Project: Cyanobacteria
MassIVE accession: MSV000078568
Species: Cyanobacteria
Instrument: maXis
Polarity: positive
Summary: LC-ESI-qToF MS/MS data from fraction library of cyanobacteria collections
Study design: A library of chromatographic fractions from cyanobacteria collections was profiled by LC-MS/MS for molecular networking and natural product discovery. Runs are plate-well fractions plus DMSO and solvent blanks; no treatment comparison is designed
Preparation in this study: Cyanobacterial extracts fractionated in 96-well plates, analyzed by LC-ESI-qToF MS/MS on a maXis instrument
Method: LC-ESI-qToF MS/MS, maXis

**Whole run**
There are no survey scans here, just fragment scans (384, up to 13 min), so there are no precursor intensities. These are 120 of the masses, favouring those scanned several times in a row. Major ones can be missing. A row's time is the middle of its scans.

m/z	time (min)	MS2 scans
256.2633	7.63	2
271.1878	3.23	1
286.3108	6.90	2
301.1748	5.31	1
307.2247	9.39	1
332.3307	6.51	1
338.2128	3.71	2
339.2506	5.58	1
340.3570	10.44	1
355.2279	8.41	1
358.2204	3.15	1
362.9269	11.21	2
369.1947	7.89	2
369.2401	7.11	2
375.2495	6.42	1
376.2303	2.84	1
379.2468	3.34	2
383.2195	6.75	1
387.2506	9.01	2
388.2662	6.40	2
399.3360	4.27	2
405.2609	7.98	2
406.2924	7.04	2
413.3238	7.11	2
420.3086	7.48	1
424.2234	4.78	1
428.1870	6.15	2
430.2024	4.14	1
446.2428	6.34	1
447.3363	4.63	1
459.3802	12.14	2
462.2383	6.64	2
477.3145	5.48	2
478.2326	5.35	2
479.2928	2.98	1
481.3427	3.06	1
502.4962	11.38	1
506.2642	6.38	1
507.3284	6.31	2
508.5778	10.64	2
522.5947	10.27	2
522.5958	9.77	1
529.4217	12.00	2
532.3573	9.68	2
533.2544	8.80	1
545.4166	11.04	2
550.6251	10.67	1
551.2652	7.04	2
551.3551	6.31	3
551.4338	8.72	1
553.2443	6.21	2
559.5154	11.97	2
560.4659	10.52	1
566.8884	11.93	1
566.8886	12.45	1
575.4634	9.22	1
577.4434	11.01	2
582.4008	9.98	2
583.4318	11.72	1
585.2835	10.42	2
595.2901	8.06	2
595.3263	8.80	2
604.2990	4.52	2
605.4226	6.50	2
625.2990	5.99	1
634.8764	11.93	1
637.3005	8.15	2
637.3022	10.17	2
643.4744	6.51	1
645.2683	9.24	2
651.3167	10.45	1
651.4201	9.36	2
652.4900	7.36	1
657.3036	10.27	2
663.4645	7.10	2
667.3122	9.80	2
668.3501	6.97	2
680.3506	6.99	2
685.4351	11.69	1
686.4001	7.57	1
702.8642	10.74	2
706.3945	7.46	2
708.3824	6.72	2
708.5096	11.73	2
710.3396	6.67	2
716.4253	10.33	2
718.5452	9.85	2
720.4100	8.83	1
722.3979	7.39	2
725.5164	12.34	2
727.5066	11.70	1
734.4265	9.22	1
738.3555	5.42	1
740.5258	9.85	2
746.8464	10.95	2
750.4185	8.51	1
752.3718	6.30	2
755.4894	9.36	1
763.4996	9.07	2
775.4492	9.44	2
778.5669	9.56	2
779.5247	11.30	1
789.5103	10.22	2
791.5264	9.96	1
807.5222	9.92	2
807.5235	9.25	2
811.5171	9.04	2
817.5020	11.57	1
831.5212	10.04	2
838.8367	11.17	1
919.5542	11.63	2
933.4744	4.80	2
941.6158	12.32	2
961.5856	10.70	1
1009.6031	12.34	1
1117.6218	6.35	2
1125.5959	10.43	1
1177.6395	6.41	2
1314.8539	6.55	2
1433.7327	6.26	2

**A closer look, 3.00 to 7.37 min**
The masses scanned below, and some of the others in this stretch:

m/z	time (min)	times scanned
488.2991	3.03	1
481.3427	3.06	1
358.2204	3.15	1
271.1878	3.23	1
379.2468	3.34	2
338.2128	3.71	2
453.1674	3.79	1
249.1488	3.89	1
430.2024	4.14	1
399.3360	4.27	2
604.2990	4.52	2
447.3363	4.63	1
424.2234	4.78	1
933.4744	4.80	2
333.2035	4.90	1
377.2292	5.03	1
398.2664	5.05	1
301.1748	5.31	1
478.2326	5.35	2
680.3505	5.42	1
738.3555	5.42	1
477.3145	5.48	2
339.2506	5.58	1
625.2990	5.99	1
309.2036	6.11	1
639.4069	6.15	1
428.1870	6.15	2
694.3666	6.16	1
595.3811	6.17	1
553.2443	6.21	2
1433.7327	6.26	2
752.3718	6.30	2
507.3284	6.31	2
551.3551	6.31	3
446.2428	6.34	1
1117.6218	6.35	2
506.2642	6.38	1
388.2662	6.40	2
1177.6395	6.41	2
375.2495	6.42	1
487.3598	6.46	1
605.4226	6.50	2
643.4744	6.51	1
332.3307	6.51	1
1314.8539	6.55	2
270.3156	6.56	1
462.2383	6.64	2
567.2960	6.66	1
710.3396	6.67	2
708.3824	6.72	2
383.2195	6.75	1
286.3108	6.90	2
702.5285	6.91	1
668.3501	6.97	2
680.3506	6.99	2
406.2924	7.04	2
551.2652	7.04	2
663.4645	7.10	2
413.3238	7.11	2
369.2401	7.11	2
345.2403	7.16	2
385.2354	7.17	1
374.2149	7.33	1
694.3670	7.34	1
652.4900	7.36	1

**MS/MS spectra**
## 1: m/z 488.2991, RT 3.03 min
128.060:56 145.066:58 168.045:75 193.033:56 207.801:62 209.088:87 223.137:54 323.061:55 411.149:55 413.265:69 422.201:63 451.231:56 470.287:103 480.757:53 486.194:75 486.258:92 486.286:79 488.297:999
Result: Tentative composition C26H43NNaO6+. A better scan would help confirm this.

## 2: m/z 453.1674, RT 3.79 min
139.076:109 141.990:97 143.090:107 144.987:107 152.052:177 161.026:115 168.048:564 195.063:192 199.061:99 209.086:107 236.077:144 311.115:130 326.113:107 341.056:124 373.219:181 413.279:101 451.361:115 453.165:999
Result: Tentative composition C24H30KO6+. Another ion of the same compound would help confirm this. Much of the strong signal is not assigned to this ion.

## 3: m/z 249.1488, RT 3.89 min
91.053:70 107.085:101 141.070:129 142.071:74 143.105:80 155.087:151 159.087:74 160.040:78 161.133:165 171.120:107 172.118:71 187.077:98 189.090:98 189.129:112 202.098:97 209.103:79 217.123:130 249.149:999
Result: The ion is C15H21O3+.

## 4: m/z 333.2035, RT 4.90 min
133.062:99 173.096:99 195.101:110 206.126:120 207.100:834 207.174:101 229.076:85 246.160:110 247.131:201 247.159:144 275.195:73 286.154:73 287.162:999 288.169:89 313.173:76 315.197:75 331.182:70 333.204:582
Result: Ion C18H30NaO4+, likely [M+Na]+ of C18H30O4; structure open. A better scan would help confirm this. (p = 0.74).
Peak assignments:
133.062 C7H10NaO+
207.174 C14H23O+
275.195 C16H28NaO2+ (loss of C2H2O2)
287.162 C16H24NaO3+ (loss of C2H6O)
333.204 C18H30NaO4+ precursor

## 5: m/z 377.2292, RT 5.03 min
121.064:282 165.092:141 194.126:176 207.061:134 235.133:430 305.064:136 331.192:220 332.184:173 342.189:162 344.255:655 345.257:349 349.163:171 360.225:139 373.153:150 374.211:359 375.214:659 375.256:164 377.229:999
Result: Tentative composition C22H33O5+. A better scan would help confirm this.

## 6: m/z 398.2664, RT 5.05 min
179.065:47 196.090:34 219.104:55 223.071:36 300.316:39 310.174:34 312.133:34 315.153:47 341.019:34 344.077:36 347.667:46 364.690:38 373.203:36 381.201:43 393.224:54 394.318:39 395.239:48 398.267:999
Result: Tentative composition C23H37NNaO3+. Another ion of the same compound would help confirm this.

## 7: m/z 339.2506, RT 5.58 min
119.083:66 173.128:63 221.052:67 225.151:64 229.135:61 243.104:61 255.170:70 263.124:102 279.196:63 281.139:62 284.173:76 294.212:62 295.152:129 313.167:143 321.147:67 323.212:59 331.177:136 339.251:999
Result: Tentative composition C20H35O4+. A better scan would help confirm this.

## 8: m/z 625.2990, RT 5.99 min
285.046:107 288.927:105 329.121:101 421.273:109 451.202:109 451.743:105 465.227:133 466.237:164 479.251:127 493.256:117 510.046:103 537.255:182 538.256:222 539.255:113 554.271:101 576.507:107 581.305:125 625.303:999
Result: Ion C36H41N4O6+, likely [M+H]+ of C36H40N4O6; structure open. (p = 0.77). Class: Tetrapyrroles and derivatives. A better scan would help confirm this.
Peak assignments:
537.255 C32H33N4O4+ (loss of C4H8O2)
538.256 C34H36NO5+ (loss of C2H5N3O)
539.255 C33H35N2O5+ (loss of C3H6N2O)
554.271 C33H36N3O5+ (loss of C3H5NO)
625.303 C36H41N4O6+ precursor

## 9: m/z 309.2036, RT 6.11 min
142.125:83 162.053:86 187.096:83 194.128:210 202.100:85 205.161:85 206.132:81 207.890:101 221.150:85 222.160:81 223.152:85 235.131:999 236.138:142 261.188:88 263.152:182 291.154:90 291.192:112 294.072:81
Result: Ion C16H30NaO4+, likely [M+Na]+ of C16H30O4; structure open. A better scan would help confirm this. (p = 0.80).
Peak assignments:
221.150 C12H22NaO2+ (loss of C4H8O2)
235.131 C12H20NaO3+ (loss of C4H10O)
291.192 C16H28NaO3+ (loss of H2O)

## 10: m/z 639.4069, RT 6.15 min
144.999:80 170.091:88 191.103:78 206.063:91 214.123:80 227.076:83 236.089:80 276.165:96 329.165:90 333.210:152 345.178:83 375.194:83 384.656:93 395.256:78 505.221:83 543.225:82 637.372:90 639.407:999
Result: Tentative composition C33H60NaO10+. Another ion of the same compound would help confirm this.

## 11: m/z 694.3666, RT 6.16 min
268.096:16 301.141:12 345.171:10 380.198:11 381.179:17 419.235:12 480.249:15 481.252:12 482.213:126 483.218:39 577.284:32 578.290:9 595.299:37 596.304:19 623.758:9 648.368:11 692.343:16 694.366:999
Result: [M+Na]+ of C36H53N3O9, probably palmyramide A, CCCC1OC(=O)C(C(C)C)N=C(O)C(C(C)C)N(C)C(=O)C2CCCN2C(=O)C(Cc2ccccc2)OC(=O)C(C)OC(=O)C1(C)C. (p = 0.71).
Peak assignments:
345.171 C20H25O5+
648.368 C35H51N3NaO7+ (loss of CH2O2)
694.366 C36H53N3NaO9+ precursor
Candidates for C36H53N3O9 [M+Na]+, with the chance of each:
0.71 palmyramide A, CCCC1OC(=O)C(C(C)C)N=C(O)C(C(C)C)N(C)C(=O)C2CCCN2C(=O)C(Cc2ccccc2)OC(=O)C(C)OC(=O)C1(C)C
0.29 none of these

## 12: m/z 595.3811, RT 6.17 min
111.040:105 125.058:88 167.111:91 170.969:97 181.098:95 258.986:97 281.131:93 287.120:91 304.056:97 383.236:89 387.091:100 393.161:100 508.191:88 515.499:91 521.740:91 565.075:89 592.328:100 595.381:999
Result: Tentative composition C31H56NaO9+. Another ion of the same compound would help confirm this.

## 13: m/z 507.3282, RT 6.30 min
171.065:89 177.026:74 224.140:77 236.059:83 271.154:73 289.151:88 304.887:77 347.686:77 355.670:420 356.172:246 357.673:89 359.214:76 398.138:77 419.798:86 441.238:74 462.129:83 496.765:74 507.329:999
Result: Tentative composition C29H47O7+. A better scan would help confirm this.

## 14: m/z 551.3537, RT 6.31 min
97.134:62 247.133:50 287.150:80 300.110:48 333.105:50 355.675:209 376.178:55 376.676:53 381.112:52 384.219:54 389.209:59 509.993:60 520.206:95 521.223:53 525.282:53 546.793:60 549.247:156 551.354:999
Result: Tentative composition C29H52NaO8+. Another ion of the same compound would help confirm this.

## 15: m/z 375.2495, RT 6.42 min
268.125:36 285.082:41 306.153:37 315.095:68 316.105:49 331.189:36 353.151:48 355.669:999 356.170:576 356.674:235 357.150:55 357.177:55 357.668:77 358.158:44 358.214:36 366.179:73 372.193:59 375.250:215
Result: Tentative composition C21H36NaO4+. Another ion of the same compound would help confirm this. Much of the strong signal is not assigned to this ion.

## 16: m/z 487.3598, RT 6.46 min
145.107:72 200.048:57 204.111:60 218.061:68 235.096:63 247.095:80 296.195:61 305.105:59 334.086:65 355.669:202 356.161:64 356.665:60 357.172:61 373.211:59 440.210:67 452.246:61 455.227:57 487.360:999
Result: Tentative composition C25H52NaO7+. Another ion of the same compound would help confirm this.

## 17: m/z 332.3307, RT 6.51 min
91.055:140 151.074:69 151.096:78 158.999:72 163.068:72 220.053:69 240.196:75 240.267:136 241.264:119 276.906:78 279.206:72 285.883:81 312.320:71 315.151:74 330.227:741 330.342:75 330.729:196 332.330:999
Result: Tentative composition C23H42N+.

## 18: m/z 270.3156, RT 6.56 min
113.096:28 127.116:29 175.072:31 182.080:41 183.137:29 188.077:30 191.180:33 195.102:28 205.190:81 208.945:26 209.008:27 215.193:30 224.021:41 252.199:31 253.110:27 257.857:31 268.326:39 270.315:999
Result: Tentative composition C18H40N+.

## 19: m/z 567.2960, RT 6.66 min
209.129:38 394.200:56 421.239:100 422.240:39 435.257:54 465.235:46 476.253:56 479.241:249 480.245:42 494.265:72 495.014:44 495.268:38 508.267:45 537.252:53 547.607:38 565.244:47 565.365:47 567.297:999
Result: Ion C34H39N4O4+, likely [M+H]+ of C34H38N4O4; structure open. (p = 0.74). Class: Tetrapyrroles and derivatives. A better scan would help confirm this.
Peak assignments:
209.129 C11H17N2O2+
394.200 C24H28NO4+
421.239 C28H29N4+
435.257 C29H31N4+
479.241 C30H31N4O2+ (loss of C4H8O2)
494.265 C33H36NO3+ (loss of CH3N3O)
495.268 C32H35N2O3+ (loss of C2H4N2O)
537.252 C32H33N4O4+ (loss of C2H6)
567.297 C34H39N4O4+ precursor

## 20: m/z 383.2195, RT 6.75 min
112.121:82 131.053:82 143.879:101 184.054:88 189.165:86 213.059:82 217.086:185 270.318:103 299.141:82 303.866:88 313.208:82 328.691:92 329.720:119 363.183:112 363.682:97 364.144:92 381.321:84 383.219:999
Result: The ion is C22H32NaO4+. A better scan would help confirm this.

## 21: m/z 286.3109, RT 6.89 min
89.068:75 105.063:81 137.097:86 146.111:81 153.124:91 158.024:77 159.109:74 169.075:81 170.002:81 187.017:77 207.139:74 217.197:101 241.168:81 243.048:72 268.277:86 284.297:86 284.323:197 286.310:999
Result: Tentative composition C18H40NO+. A better scan would help confirm this.

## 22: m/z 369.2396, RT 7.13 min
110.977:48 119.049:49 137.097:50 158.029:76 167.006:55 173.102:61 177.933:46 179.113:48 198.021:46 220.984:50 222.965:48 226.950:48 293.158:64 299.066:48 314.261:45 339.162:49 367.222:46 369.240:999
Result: Tentative composition C22H34NaO3+. Another ion of the same compound would help confirm this.

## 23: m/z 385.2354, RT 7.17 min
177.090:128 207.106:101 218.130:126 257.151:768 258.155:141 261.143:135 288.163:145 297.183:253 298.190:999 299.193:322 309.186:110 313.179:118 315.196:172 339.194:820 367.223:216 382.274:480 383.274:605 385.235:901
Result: Tentative composition C22H34NaO4+. (p = 0.62).
Peak assignments:
261.143 C14H22NaO3+
339.194 C20H28NaO3+ (loss of C2H6O)
367.223 C22H32NaO3+ (loss of H2O)
385.235 C22H34NaO4+ precursor

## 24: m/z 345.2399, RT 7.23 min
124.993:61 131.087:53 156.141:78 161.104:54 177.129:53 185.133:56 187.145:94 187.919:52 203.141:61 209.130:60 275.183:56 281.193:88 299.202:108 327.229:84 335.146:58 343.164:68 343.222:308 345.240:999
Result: Tentative composition C22H33O3+. A better scan would help confirm this.

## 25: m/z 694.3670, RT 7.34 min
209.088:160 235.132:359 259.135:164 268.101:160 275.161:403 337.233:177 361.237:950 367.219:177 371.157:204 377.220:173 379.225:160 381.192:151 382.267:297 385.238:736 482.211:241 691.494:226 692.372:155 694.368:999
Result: Tentatively palmyramide A, CCCC1OC(=O)C(C(C)C)N=C(O)C(C(C)C)N(C)C(=O)C2CCCN2C(=O)C(Cc2ccccc2)OC(=O)C(C)OC(=O)C1(C)C (C36H53N3O9, [M+Na]+). A better scan would help confirm this. (p = 0.60).
Peak assignments:
209.088 C8H14N2NaO3+
268.101 C9H18NO8+
694.368 C36H53N3NaO9+ precursor
Candidates for C36H53N3O9 [M+Na]+, with the chance of each:
0.60 palmyramide A, CCCC1OC(=O)C(C(C)C)N=C(O)C(C(C)C)N(C)C(=O)C2CCCN2C(=O)C(Cc2ccccc2)OC(=O)C(C)OC(=O)C1(C)C
0.40 none of these

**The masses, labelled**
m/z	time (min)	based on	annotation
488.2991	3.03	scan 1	tentatively C26H43NNaO6+
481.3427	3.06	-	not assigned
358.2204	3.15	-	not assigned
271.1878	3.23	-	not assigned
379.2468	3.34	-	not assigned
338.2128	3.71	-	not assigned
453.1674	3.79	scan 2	tentatively C24H30KO6+ (the spectrum may be mixed)
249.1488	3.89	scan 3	probably C15H21O3+
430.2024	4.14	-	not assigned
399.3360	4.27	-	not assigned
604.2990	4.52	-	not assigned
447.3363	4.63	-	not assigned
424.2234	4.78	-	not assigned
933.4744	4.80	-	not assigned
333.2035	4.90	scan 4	probably C18H30O4 [M+Na]+
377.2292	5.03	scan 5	tentatively C22H33O5+
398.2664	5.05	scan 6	tentatively C23H37NNaO3+
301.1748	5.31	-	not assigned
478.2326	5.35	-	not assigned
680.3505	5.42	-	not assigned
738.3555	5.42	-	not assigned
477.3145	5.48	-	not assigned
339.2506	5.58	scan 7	tentatively C20H35O4+
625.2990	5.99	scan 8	probably C36H40N4O6 [M+H]+
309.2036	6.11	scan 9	probably C16H30O4 [M+Na]+
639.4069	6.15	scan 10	tentatively C33H60NaO10+
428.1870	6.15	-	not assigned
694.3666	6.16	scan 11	likely palmyramide A, C36H53N3O9 [M+Na]+
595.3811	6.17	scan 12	tentatively C31H56NaO9+
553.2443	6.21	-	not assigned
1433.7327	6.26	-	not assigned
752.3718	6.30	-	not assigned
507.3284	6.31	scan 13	tentatively C29H47O7+
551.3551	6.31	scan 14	tentatively C29H52NaO8+
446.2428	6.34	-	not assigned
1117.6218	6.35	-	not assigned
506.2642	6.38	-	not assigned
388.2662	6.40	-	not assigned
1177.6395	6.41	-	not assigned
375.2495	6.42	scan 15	tentatively C21H36NaO4+ (the spectrum may be mixed)
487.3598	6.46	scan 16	tentatively C25H52NaO7+
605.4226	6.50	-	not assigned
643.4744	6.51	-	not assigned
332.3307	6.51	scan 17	tentatively C23H42N+
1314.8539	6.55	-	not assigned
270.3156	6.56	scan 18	tentatively C18H40N+
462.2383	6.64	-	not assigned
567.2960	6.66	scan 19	probably C34H38N4O4 [M+H]+
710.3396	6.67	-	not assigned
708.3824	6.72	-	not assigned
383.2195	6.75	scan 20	probably C22H32NaO4+
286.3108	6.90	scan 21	tentatively C18H40NO+
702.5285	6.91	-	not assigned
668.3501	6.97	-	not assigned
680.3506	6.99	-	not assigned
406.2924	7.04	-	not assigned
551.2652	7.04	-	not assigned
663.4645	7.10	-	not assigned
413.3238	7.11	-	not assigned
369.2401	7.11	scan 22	tentatively C22H34NaO3+
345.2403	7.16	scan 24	tentatively C22H33O3+
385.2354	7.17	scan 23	tentatively C22H34NaO4+
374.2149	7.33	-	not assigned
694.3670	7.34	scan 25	tentatively palmyramide A, C36H53N3O9 [M+Na]+
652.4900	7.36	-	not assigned